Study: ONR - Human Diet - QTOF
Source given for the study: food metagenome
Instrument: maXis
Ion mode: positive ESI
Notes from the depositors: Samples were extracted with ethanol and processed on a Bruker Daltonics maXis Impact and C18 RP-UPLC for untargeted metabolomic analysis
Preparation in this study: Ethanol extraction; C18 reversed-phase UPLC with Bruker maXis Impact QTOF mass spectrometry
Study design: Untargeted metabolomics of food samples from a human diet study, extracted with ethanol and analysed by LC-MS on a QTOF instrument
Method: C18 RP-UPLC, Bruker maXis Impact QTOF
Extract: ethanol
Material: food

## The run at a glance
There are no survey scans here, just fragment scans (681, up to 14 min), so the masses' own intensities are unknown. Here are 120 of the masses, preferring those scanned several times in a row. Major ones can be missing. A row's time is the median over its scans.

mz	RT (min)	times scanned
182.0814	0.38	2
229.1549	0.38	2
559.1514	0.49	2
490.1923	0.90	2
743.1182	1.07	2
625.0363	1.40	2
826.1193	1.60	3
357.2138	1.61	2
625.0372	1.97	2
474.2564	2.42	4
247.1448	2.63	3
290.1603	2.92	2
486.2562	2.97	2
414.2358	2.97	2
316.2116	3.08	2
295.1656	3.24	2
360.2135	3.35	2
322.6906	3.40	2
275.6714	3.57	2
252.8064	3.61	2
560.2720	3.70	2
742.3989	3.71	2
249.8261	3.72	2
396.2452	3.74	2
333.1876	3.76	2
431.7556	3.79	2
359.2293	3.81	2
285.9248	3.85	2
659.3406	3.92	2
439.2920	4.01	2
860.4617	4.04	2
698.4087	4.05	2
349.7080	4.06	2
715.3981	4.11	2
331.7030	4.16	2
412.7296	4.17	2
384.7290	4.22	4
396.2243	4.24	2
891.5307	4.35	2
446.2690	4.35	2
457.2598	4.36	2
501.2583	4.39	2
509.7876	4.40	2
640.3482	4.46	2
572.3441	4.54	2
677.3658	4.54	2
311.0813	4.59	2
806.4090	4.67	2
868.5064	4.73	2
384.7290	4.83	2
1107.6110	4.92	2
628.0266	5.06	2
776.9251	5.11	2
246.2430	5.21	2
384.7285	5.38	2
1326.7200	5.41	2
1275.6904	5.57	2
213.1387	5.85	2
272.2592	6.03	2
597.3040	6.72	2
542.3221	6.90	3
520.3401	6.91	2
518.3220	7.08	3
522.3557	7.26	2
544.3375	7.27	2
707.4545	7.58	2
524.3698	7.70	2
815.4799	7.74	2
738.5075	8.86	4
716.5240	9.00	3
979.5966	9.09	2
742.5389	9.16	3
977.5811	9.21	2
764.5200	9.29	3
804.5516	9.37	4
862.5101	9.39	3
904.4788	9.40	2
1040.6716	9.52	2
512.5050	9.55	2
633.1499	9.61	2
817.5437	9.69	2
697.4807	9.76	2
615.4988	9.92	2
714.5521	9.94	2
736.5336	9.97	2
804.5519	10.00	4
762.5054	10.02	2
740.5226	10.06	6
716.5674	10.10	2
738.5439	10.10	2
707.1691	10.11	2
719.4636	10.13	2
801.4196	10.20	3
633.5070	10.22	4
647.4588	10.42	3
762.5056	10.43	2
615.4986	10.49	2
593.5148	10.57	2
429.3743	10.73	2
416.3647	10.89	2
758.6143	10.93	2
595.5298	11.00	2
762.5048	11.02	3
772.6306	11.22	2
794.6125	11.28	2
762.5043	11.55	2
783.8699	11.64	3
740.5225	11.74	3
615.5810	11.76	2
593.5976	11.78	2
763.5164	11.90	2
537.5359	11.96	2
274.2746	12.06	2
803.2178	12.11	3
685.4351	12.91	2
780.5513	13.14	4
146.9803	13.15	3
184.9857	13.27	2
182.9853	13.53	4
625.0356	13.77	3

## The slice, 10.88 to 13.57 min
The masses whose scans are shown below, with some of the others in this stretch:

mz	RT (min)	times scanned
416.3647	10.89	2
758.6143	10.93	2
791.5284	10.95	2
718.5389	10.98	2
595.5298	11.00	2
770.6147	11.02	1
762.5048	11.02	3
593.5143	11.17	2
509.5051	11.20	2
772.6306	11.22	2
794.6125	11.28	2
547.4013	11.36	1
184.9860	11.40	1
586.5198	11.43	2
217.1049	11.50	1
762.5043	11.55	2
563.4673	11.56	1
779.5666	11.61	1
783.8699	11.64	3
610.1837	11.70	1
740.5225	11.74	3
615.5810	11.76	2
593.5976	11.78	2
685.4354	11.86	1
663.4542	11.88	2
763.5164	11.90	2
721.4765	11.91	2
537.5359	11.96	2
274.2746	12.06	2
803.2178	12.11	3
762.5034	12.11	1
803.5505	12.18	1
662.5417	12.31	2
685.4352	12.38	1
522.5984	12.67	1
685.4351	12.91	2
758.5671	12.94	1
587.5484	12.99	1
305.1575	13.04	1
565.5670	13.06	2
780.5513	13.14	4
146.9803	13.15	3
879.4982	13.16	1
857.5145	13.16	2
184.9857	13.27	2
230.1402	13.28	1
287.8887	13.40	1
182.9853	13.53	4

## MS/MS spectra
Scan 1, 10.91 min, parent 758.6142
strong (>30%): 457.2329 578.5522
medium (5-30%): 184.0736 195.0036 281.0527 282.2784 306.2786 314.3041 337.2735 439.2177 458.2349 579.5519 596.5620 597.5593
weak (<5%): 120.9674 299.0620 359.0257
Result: Ion formula probably C43H84NO9+. Some main peaks are unassigned, so the spectrum may be mixed.

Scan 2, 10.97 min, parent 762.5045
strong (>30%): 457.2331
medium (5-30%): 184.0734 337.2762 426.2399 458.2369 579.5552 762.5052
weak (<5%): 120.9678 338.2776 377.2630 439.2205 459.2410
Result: C41H74NNaO8P+; most likely C41H74NO8P as [M+Na]+. No structure assigned.
Peaks: 762.5052: precursor; 457.2331: C21H39NaO7P+

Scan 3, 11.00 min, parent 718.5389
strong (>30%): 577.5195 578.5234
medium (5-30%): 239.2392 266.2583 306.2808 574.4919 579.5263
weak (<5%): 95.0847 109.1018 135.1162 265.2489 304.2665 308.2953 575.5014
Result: Fragments are those of a phosphatidylethanolamine. Mass fits PE 34:1, C39H76NO8P, as [M+H]+.
Peaks: 577.5195: C37H69O4+; 308.2953: C20H38NO+

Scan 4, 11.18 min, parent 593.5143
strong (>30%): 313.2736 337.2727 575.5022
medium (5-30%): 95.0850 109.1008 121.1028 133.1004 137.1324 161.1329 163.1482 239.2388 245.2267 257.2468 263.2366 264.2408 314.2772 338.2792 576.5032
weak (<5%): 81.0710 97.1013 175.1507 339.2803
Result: C37H69O5+; most likely C37H68O5 as [M+H]+. No structure assigned. Likely class: Glycerolipids.
Peaks: 575.5022: C37H67O4+; 313.2736: C19H37O3+; 263.2366: C18H31O+; 257.2468: C16H33O2+; 245.2267: C18H29+; 163.1482: C12H19+; 161.1329: C12H17+; 137.1324: C10H17+; 133.1004: C10H13+; 109.1008: C8H13+; 97.1013: C7H13+; 95.0850: C7H11+

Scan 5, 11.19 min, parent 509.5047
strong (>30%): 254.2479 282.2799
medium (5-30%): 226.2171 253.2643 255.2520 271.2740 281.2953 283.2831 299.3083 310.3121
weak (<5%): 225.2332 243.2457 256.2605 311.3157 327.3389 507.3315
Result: Tentatively N-[2-(tetradecanoylamino)ethyl]hexadecanamide, CCCCCCCCCCCCCCCC(=O)NCCNC(=O)CCCCCCCCCCCCC or a related isomer (C32H64N2O2, [M+H]+). Likely class: Fatty Acyls.
Peaks: 282.2799: C18H36NO+; 281.2953: C18H37N2+; 271.2740: C16H35N2O+; 254.2479: C16H32NO+; 253.2643: C16H33N2+; 226.2171: C14H28NO+; 225.2332: C14H29N2+

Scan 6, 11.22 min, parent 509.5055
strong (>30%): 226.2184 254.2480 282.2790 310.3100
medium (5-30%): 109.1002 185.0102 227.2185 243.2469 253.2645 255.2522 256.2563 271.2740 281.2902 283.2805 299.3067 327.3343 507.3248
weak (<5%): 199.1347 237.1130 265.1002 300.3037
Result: C32H65N2O2+; most likely C32H64N2O2 as [M+H]+. No structure assigned. Likely class: Fatty Acyls.
Candidates for C32H64N2O2 [M+H]+, with the chance of each: N-[2-(tetradecanoylamino)ethyl]hexadecanamide, CCCCCCCCCCCCCCCC(=O)NCCNC(=O)CCCCCCCCCCCCC: 0.50; something else: 0.50
Peaks: 310.3100: C20H40NO+; 299.3067: C18H39N2O+; 282.2790: C18H36NO+; 271.2740: C16H35N2O+; 254.2480: C16H32NO+; 253.2645: C16H33N2+

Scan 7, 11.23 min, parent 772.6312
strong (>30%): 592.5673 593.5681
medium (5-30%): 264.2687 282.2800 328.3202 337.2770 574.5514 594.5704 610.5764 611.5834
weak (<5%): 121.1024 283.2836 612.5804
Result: C44H86NO9+; most likely C44H85NO9 as [M+H]+. No structure assigned.
Peaks: 610.5764: C38H76NO4+; 592.5673: C38H74NO3+; 328.3202: C20H42NO2+; 282.2800: C18H36NO+; 264.2687: C18H34N+

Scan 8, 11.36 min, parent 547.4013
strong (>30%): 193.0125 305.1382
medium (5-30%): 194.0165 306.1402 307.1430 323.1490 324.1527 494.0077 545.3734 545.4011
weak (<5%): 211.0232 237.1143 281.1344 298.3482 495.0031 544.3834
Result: C33H55O6+; most likely C33H54O6 as [M+H]+. No structure assigned.
Candidates for C33H54O6 [M+H]+, with the chance of each: Tris(2-ethylhexyl)trimellitate, CCCCC(CC)COC(=O)c1ccc(C(=O)OCC(CC)CCCC)c(C(=O)OCC(CC)CCCC)c1: 0.27; trioctyl benzene-1,2,4-tricarboxylate, CCCCCCCCOC(=O)c1ccc(C(=O)OCCCCCCCC)c(C(=O)OCCCCCCCC)c1: 0.19; tris(6-methylheptyl) benzene-1,2,4-tricarboxylate, CC(C)CCCCCOC(=O)c1ccc(C(=O)OCCCCCC(C)C)c(C(=O)OCCCCCC(C)C)c1: 0.05; trioctan-2-yl benzene-1,2,4-tricarboxylate, CCCCCCC(C)OC(=O)c1ccc(C(=O)OC(C)CCCCCC)c(C(=O)OC(C)CCCCCC)c1: 0.04; something else: 0.45
Peaks: 323.1490: C17H23O6+; 305.1382: C17H21O5+; 211.0232: C9H7O6+; 193.0125: C9H5O5+

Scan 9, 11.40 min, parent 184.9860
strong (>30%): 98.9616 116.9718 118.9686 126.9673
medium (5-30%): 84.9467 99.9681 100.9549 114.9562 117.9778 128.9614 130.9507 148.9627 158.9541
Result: Reads as inorganic or metal-containing ion.

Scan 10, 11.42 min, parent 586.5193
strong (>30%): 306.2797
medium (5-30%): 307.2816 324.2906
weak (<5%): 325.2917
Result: C38H68NO3+; most likely C38H67NO3 as [M+H]+. No structure assigned. Likely class: Fatty Acyls.
Candidates for C38H67NO3 [M+H]+, with the chance of each: CCCCCC=CCC=CCCCCCCCC(=O)NCCOC(=O)CCCCCCCC=CCC=CCCCCC (in silico): 0.17; CCCCCC=CCC=CCCCCCCCC(=O)N(CCO)C(=O)CCCCCCCC=CCC=CCCCCC: 0.14; something else: 0.69
Peaks: 324.2906: C20H38NO2+; 306.2797: C20H36NO+

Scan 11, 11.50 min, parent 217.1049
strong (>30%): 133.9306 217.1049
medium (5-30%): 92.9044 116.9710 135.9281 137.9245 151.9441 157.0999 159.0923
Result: Reads as inorganic or metal-containing ion.

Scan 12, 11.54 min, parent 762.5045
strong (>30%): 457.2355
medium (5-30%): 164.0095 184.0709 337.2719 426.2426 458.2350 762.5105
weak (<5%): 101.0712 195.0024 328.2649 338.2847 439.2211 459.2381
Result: C41H74NNaO8P+; most likely C41H74NO8P as [M+Na]+. No structure assigned. Likely class: Glycerophospholipids.
Peaks: 762.5105: precursor; 457.2355: C23H38O7P+; 338.2847: C24H36N+; 337.2719: C19H38NaO3+

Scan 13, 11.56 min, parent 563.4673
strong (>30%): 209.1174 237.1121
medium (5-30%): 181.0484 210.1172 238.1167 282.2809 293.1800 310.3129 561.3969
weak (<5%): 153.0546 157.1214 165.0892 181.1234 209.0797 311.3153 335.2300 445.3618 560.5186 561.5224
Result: Ion formula probably C35H63O5+. This ion alone may not settle the call.
Peaks: 237.1121: C13H17O4+; 209.1174: C12H17O3+; 181.1234: C11H17O2+; 153.0546: C8H9O3+

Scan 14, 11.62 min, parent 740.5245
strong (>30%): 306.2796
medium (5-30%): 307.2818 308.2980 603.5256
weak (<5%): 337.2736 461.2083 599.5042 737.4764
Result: LNAPE 18:2/N-18:2, CCCCCC=CCC=CCCCCCCCC(=O)NCCOP(=O)(O)OCC(O)COC(=O)CCCCCCCC=CCC=CCCCCC or a close isomer (C41H74NO8P, [M+H]+).
Candidates for C41H74NO8P [M+H]+, with the chance of each: LNAPE 18:2/N-18:2, CCCCCC=CCC=CCCCCCCCC(=O)NCCOP(=O)(O)OCC(O)COC(=O)CCCCCCCC=CCC=CCCCCC: 0.47; something else: 0.53
Peaks: 337.2736: C21H37O3+; 306.2796: C20H36NO+

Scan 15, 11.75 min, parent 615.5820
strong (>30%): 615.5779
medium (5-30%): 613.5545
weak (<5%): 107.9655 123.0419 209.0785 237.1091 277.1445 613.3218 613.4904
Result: Ion formula C38H76N2NaO2+; adduct and structure open. This ion alone may not settle the call.

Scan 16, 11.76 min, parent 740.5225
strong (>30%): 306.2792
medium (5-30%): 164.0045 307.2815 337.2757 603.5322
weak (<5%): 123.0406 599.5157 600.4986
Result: LNAPE 18:2/N-18:2, CCCCCC=CCC=CCCCCCCCC(=O)NCCOP(=O)(O)OCC(O)COC(=O)CCCCCCCC=CCC=CCCCCC or a close isomer (C41H74NO8P, [M+H]+). Likely class: Glycerophospholipids.
Candidates for C41H74NO8P [M+H]+, with the chance of each: LNAPE 18:2/N-18:2, CCCCCC=CCC=CCCCCCCCC(=O)NCCOP(=O)(O)OCC(O)COC(=O)CCCCCCCC=CCC=CCCCCC: 0.48; something else: 0.52
Peaks: 600.4986: C38H66NO4+; 599.5157: C36H72O4P+; 306.2792: C20H36NO+

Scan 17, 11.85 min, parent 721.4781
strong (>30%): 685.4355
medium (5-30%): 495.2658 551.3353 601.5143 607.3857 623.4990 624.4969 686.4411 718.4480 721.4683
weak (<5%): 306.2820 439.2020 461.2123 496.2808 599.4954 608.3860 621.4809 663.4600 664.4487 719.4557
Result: Ion formula probably C39H71NaO8P+. Some main peaks are unassigned, so the spectrum may be mixed.

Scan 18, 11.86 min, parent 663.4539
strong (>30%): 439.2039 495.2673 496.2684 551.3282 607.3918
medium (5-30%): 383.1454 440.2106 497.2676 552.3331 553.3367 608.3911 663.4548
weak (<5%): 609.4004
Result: [M+H]+, C42H63O4P, CC(C)(C)c1ccc(OP(=O)(Oc2ccc(C(C)(C)C)cc2C(C)(C)C)Oc2ccc(C(C)(C)C)cc2C(C)(C)C)c(C(C)(C)C)c1, Tris(2,4-di-tert-butylphenyl)phosphate [level 2].
Peaks: 663.4548: precursor; 607.3918: C38H56O4P+; 551.3282: C34H48O4P+; 495.2673: C30H40O4P+; 439.2039: C26H32O4P+

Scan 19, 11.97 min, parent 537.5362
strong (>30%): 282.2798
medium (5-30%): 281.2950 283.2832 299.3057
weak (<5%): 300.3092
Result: Tentatively N-[2-(hexadecanoylamino)ethyl]hexadecanamide, CCCCCCCCCCCCCCCC(=O)NCCNC(=O)CCCCCCCCCCCCCCC or a related isomer (C34H68N2O2, [M+H]+). Likely class: Fatty Acyls.
Peaks: 299.3057: C18H39N2O+; 282.2798: C18H36NO+; 281.2950: C18H37N2+

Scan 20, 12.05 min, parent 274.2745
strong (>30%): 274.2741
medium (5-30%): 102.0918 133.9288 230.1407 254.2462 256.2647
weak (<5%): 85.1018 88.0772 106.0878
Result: Tentatively Lauryldiethanolamine, CCCCCCCCCCCCN(CCO)CCO or a related isomer (C16H35NO2, [M+H]+).
Candidates, with the chance of each: Lauryldiethanolamine, CCCCCCCCCCCCN(CCO)CCO as [M+H]+: 0.49; Palmitic acid, CCCCCCCCCCCCCCCC(=O)O as [M+NH4]+: 0.23; Methyl pentadecanoate, CCCCCCCCCCCCCCC(=O)OC as [M+NH4]+: 0.03; something else: 0.25
Peaks: 274.2741: precursor; 256.2647: C16H34NO+; 102.0918: C5H12NO+; 85.1018: C6H13+

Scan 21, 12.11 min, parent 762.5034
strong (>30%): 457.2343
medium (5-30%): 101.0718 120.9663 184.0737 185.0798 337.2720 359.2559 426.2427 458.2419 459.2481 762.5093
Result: C41H74NNaO8P+; most likely C41H74NO8P as [M+Na]+. No structure assigned. Likely class: Glycerophospholipids.
Peaks: 762.5093: precursor; 459.2481: C21H41NaO7P+; 458.2419: C24H38NNaO4P+; 359.2559: C21H36NaO3+; 337.2720: C19H38NaO3+

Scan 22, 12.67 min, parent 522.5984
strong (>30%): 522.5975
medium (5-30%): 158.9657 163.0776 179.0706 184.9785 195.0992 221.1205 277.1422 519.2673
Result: Ion formula probably C36H76N+.

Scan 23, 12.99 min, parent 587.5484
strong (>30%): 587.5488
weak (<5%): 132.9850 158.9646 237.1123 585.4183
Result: Ion formula C36H72N2NaO2+; adduct and structure open. This ion alone may not settle the call.

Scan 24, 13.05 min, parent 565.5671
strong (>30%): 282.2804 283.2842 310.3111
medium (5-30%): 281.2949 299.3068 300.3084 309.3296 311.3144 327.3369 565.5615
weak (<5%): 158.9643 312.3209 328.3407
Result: Ion formula probably C36H73N2O2+. This spectrum alone may not be enough to confirm it.
Candidates for C36H72N2O2 [M+H]+, with the chance of each: N-[2-(hexadecanoylamino)ethyl]octadecanamide, CCCCCCCCCCCCCCCCCC(=O)NCCNC(=O)CCCCCCCCCCCCCCC: 0.11; CCCCCCCCCCCCCCCC(=O)NCCN(CC)C(=O)CCCCCCCCCCCCCCC (in silico): 0.05; something else: 0.84
Peaks: 565.5615: precursor; 327.3369: C20H43N2O+; 310.3111: C20H40NO+; 299.3068: C18H39N2O+; 282.2804: C18H36NO+; 281.2949: C18H37N2+

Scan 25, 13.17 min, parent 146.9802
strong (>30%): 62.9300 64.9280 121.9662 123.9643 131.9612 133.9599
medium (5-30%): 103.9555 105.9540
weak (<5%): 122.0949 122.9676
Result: Reads as inorganic or metal-containing ion.

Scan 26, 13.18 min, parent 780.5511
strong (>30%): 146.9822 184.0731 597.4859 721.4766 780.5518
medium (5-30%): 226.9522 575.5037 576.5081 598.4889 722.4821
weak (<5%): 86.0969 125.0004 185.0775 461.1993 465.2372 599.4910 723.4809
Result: Ion formula probably C42H80NNaO8P+. Likely class: Glycerophospholipids.
Peaks: 780.5518: precursor; 721.4766: C39H71NaO8P+; 146.9822: C2H5NaO4P+; 86.0969: C5H12N+

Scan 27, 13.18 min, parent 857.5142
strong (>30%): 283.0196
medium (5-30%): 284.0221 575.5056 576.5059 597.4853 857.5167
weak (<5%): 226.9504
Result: C43H79NaO13P+; most likely C43H79O13P as [M+Na]+. No structure assigned.
Peaks: 857.5167: precursor; 575.5056: C37H67O4+; 283.0196: C6H13NaO9P+

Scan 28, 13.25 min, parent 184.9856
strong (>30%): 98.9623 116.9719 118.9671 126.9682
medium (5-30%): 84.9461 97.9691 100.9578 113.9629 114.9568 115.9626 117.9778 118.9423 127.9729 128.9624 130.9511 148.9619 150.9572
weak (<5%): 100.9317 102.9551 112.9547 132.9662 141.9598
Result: Reads as inorganic or metal-containing ion.

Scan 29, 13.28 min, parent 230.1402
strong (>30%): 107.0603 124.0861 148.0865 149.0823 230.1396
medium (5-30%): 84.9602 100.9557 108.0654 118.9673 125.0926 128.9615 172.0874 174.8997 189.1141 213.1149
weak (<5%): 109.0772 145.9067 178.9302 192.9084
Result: Ion formula probably C12H16N5+. This scan alone may not settle the call.
Peaks: 230.1396: precursor; 189.1141: C10H13N4+; 172.0874: C10H10N3+; 149.0823: C7H9N4+; 148.0865: C8H10N3+; 124.0861: C6H10N3+; 107.0603: C6H7N2+

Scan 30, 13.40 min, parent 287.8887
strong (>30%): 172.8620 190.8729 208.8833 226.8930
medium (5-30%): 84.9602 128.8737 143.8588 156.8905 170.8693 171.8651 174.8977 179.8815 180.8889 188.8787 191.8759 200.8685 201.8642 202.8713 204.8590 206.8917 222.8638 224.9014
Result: Reads as inorganic or metal-containing ion.

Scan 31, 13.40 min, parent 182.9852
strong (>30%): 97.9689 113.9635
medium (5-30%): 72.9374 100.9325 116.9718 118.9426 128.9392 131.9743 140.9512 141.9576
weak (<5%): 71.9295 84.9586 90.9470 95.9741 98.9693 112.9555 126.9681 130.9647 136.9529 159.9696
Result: Reads as inorganic or metal-containing ion.

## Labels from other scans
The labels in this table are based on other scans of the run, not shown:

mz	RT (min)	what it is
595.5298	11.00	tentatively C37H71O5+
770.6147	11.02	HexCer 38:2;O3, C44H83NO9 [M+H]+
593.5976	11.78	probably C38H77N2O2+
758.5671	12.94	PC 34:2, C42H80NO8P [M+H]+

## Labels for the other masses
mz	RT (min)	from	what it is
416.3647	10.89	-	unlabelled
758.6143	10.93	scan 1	tentatively C43H84NO9+ (the spectrum may be mixed)
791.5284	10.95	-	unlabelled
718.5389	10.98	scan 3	PE 34:1, C39H76NO8P [M+H]+
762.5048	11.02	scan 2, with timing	probably C41H74NO8P [M+Na]+, though it may just be [M+2Na-H]+ of the molecule that gives 718.5389 (PE 34:1)
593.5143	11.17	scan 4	probably C37H68O5 [M+H]+
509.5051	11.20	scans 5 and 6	tentatively N-[2-(tetradecanoylamino)ethyl]hexadecanamide or an isomer, C32H64N2O2 [M+H]+, usually a lab contaminant
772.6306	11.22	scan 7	probably C44H85NO9 [M+H]+
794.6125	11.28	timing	probably [M+Na]+ of the molecule that gives 772.6306 (C44H85NO9)
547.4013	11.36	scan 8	probably C33H54O6 [M+H]+
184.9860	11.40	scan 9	probably an inorganic or metal-containing ion
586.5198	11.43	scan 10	probably C38H67NO3 [M+H]+
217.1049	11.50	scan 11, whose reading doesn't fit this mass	unlabelled
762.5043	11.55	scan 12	probably C41H74NO8P [M+Na]+
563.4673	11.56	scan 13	tentatively C35H63O5+
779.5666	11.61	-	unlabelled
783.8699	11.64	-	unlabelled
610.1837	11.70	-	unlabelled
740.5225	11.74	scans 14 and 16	LNAPE 18:2/N-18:2 or an isomer, C41H74NO8P [M+H]+
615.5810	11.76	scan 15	probably C38H76N2NaO2+
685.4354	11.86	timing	probably [M+Na]+ of the molecule that gives 663.4542 (putatively Tris(2,4-di-tert-butylphenyl)phosphate), usually a lab contaminant
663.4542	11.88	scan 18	putatively Tris(2,4-di-tert-butylphenyl)phosphate, C42H63O4P [M+H]+, usually a lab contaminant
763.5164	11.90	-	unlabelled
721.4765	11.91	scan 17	tentatively C39H71NaO8P+ (the spectrum may be mixed)
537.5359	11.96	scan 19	tentatively N-[2-(hexadecanoylamino)ethyl]hexadecanamide or an isomer, C34H68N2O2 [M+H]+, usually a lab contaminant
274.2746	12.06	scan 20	tentatively Lauryldiethanolamine or an isomer, C16H35NO2 [M+H]+, usually a lab contaminant
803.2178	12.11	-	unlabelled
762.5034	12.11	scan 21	probably C41H74NO8P [M+Na]+
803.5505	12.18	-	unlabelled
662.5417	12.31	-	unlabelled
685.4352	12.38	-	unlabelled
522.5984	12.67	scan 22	tentatively C36H76N+
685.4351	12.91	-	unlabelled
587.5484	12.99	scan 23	probably C36H72N2NaO2+
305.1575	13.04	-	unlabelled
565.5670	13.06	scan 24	tentatively C36H73N2O2+
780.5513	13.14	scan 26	tentatively C42H80NNaO8P+
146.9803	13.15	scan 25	probably an inorganic or metal-containing ion
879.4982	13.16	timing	probably [M+2Na-H]+ of the molecule that gives 857.5145 (C43H79O13P)
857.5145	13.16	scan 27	probably C43H79O13P [M+Na]+
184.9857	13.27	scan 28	probably an inorganic or metal-containing ion
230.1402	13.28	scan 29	tentatively C12H16N5+
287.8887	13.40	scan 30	probably an inorganic or metal-containing ion
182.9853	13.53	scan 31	probably an inorganic or metal-containing ion

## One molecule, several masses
- At 11.22 min, 2 masses probably come from one molecule, C44H85NO9: 772.6306 [M+H]+ and 794.6125 [M+Na]+.
- At 11.88 min, 2 masses probably come from one molecule, putatively Tris(2,4-di-tert-butylphenyl)phosphate (C42H63O4P), usually a lab contaminant: 663.4542 [M+H]+ and 685.4354 [M+Na]+.
- At 13.16 min, 2 masses probably come from one molecule, C43H79O13P: 857.5145 [M+Na]+ and 879.4982 [M+2Na-H]+.